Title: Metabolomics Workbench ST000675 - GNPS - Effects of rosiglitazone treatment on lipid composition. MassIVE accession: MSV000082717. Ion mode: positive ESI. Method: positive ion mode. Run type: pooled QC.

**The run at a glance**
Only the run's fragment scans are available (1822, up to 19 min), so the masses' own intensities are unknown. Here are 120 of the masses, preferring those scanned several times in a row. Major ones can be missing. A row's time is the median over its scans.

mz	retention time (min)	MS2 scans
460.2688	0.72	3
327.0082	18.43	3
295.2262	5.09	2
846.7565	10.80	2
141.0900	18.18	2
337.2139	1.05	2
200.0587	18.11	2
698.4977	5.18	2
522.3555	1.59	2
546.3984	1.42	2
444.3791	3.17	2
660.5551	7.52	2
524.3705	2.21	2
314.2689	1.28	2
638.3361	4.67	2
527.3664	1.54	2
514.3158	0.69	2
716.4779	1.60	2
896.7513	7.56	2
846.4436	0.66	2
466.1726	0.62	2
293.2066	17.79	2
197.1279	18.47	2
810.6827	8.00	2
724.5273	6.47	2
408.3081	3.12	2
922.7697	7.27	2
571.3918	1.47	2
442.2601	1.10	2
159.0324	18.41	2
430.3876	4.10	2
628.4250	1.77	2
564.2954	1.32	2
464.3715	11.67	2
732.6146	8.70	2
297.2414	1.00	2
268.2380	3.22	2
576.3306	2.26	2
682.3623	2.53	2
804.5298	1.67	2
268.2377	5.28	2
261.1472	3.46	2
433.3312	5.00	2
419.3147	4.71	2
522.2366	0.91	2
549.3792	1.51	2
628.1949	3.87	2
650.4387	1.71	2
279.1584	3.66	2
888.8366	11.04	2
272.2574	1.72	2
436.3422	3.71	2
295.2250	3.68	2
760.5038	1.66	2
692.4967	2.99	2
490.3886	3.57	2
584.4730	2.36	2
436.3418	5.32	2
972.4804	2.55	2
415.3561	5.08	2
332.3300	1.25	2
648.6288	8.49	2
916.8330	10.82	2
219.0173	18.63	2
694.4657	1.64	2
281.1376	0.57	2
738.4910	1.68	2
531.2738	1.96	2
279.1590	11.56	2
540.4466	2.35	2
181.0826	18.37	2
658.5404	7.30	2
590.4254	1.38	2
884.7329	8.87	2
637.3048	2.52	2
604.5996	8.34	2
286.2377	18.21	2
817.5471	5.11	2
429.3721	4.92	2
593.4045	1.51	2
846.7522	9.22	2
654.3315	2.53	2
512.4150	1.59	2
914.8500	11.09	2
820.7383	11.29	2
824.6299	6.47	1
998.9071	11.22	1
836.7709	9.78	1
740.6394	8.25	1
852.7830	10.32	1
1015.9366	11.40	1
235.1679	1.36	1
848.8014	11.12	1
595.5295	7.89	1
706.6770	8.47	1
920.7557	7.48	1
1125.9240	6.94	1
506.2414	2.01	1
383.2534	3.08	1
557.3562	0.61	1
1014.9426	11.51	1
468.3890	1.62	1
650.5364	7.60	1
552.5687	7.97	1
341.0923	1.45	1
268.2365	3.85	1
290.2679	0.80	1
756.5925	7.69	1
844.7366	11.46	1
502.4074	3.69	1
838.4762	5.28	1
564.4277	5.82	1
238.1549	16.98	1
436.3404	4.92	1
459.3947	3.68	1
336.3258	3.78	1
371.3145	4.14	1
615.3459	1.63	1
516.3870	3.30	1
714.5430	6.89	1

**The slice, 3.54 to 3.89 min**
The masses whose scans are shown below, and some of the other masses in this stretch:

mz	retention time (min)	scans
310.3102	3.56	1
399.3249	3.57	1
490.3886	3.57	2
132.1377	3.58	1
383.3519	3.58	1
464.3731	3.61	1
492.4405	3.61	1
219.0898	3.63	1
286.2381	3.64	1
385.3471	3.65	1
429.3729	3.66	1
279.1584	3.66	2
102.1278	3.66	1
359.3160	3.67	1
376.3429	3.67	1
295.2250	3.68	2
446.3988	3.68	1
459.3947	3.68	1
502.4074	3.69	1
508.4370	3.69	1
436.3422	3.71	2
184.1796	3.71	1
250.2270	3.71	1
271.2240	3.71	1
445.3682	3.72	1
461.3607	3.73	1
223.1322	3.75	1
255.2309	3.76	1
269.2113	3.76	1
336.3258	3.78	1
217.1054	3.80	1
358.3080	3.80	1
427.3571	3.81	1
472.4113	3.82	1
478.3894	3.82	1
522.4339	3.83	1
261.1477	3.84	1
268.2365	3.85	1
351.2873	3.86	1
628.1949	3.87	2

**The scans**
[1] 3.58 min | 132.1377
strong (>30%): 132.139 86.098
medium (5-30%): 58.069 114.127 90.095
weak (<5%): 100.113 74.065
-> Small ions: 114.127 C7H16N+, 100.113 C6H14N+.

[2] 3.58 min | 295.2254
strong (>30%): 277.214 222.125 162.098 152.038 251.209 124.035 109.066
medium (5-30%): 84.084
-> Ion formula probably C18H31O3+. The call may need more than this one scan.

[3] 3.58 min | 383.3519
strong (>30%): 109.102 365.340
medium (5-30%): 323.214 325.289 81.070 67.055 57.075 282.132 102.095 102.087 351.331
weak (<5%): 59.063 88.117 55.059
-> The ion is C24H47O3+. (p = 1.00).
Fragment ions: 365.340 C24H45O2+ (loss of H2O); 109.102 C8H13+; 81.070 C6H9+; 67.055 C5H7+

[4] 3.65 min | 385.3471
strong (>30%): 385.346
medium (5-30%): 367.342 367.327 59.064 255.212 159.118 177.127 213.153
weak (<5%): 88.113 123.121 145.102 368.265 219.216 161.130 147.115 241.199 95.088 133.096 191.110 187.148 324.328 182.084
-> The ion is C27H45O+.

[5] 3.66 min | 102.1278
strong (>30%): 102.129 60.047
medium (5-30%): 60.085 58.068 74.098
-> Ion formula probably C6H16N+.

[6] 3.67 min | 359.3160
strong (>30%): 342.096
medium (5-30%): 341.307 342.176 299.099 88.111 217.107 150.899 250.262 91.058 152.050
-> Mass differences fit H2O to 341.307. Small ions: 88.111 C5H14N+.

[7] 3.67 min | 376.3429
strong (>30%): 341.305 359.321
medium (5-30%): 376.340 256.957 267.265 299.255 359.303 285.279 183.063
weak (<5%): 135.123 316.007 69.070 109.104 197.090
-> Mass differences fit H2O + NH3 to 341.305, C3H9NO2 to 285.279.

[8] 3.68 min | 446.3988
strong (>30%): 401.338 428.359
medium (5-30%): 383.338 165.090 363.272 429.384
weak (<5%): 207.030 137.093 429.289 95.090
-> Ion formula probably C29H52NO2+. This ion alone may not settle the call.

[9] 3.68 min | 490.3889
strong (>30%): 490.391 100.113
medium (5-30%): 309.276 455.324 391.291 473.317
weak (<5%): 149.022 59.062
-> C30H52NO4+; most likely C30H51NO4 as [M+H]+. No structure assigned. A better scan would help confirm this. (p = 0.83).
Fragment ions: 490.391 C30H52NO4+ (precursor); 100.113 C6H14N+

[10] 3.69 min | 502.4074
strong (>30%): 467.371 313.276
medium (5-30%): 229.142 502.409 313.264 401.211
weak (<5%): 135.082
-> Ion formula probably C28H56NO6+.
Fragment ions: 502.409 C28H56NO6+ (precursor); 467.371 C28H51O5+ (loss of H2O + NH3); 313.276 C19H37O3+

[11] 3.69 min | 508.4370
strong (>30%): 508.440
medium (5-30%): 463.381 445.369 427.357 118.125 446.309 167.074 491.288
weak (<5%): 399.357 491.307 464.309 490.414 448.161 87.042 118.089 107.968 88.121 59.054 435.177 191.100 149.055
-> Mass differences fit C2H7N to 463.381. Candidate ion formulas, none certain: C31H58NO4+, score 0.24.

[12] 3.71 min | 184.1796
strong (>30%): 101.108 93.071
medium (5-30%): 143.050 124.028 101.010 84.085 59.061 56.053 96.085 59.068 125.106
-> Small ions: 101.108 C5H13N2+, 59.061 C2H7N2+.

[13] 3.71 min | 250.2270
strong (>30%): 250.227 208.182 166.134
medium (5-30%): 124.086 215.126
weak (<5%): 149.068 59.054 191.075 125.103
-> C15H28N3+; most likely C15H27N3 as [M+H]+. No structure assigned. (p = 0.87).
Fragment ions: 250.227 C15H28N3+ (precursor); 208.182 C12H22N3+ (loss of C3H6); 166.134 C9H16N3+ (loss of C6H12); 124.086 C6H10N3+

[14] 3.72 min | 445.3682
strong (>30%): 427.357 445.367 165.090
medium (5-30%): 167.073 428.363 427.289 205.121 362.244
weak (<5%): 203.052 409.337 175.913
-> The ion is C29H49O3+. (p = 1.00).
Candidates for C29H48O3 [M+H]+, with the chance of each: Cc1c(C)c2c(c(C)c1O)CCC(C)(CCCC(C)CCCC(C)CCCC(C)C=O)O2 (in silico): 0.09; CC(C)=CCCC(C)CCCC(C)CCCC(C)(O)CCC1=C(C)C(=O)C(C)=C(C)C1=O: 0.03; other: 0.88
Fragment ions: 445.367 C29H49O3+ (precursor); 427.357 C29H47O2+ (loss of H2O); 165.090 C10H13O2+

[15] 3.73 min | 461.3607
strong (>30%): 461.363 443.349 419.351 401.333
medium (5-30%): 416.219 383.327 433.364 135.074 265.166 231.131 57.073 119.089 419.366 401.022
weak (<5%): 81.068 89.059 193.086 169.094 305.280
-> Mass differences fit H2O to 443.349, C2H2O to 419.351. Small ions: 89.059 C4H9O2+.

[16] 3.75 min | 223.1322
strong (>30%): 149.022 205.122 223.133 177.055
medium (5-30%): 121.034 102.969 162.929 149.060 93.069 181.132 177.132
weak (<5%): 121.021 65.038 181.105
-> The ion is C13H19O3+. A better scan would help confirm this.

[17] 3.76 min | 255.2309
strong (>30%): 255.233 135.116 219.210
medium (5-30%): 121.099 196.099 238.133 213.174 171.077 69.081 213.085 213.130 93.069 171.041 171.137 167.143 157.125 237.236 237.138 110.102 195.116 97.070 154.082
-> The ion is C16H31O2+.

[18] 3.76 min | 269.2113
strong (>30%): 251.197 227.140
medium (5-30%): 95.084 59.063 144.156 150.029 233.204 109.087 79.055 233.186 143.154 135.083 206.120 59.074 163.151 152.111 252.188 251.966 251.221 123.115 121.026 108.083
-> Small ions: 79.055 C6H7+.

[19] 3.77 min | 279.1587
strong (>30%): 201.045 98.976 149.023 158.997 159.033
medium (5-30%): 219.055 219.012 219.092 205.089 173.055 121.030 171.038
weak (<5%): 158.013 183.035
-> Ion formula probably C16H23O4+. May be an in-source fragment.

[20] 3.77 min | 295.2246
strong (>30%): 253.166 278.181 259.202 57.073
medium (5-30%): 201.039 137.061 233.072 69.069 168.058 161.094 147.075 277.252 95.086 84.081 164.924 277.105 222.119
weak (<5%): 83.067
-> Mass differences fit 2 H2O to 259.202. Small ions: 95.086 C7H11+, 84.081 C5H10N+, 69.069 C5H9+.

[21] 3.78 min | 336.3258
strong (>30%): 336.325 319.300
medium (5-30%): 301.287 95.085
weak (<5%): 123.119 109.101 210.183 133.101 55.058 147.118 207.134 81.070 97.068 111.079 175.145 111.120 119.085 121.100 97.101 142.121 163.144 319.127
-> The ion is C22H42NO+. (p = 0.99).
Fragment ions: 336.325 C22H42NO+ (precursor); 319.300 C22H39O+ (loss of NH3); 147.118 C11H15+; 133.101 C10H13+; 119.085 C9H11+; 111.079 C7H11O+; 109.101 C8H13+; 97.101 C7H13+; 95.085 C7H11+; 81.070 C6H9+

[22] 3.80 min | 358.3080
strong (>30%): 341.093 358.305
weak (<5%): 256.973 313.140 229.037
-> The ion is C22H41NNaO+. This ion alone may not settle the call. Some main peaks are unassigned, so the spectrum may be mixed.

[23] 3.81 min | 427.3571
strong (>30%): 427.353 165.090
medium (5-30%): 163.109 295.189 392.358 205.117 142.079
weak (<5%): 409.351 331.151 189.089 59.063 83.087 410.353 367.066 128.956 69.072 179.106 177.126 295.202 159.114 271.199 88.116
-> Candidate ion formulas, none certain: C29H47O2+, score 0.32.

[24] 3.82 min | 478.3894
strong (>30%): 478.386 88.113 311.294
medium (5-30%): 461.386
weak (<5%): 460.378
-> Ion formula probably C29H52NO4+. (p = 0.82).
Fragment ions: 478.386 C29H52NO4+ (precursor); 311.294 C20H39O2+; 88.113 C5H14N+

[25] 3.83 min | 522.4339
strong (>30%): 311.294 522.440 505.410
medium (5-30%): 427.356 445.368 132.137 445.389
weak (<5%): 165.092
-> Mass differences fit NH3 to 505.410. Small ions: 132.137 C7H18NO+.

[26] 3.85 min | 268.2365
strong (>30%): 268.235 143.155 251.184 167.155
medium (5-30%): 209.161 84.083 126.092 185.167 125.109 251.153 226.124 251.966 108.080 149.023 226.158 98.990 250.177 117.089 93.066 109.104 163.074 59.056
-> Small ions: 167.155 C10H19N2+, 143.155 C8H19N2+.

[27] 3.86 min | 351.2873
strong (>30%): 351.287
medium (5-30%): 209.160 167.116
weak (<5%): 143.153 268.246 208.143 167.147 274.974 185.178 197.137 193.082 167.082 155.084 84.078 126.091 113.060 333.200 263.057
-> Ion formula probably C20H40NaO3+. This ion alone may not settle the call.

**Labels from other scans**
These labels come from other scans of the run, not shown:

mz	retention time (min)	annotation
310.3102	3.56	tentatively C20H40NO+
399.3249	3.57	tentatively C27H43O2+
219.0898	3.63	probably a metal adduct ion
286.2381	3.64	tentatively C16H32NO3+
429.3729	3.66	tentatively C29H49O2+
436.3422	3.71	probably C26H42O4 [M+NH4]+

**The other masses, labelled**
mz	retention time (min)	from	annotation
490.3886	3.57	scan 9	probably C30H51NO4 [M+H]+
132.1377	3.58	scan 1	no label
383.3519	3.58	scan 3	C24H47O3+
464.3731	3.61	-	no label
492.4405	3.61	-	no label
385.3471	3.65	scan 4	probably C27H45O+
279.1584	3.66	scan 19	tentatively C16H23O4+
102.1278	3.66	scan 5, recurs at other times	tentatively C6H16N+ (perhaps background, or a peak's tail)
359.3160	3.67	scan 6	no label
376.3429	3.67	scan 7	no label
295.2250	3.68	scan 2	tentatively C18H31O3+
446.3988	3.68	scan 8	tentatively C29H52NO2+
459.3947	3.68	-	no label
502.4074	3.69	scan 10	tentatively C28H56NO6+
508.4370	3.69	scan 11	no label
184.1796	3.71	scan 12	no label
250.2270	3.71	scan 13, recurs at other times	probably C15H27N3 [M+H]+ (perhaps background, or a peak's tail)
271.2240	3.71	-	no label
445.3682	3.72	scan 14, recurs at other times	C29H49O3+ (perhaps background, or a peak's tail)
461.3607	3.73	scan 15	no label
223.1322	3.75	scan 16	probably C13H19O3+
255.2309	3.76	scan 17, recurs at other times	probably C16H31O2+ (perhaps background, or a peak's tail)
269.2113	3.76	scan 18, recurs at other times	no label (perhaps background, or a peak's tail)
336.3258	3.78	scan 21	C22H42NO+
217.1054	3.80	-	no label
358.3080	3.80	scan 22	probably C22H41NNaO+ (the spectrum may be mixed)
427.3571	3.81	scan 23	no label
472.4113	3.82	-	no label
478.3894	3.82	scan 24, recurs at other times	tentatively C29H52NO4+ (perhaps background, or a peak's tail)
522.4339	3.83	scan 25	no label
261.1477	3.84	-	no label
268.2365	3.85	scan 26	no label
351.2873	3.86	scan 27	tentatively C20H40NaO3+
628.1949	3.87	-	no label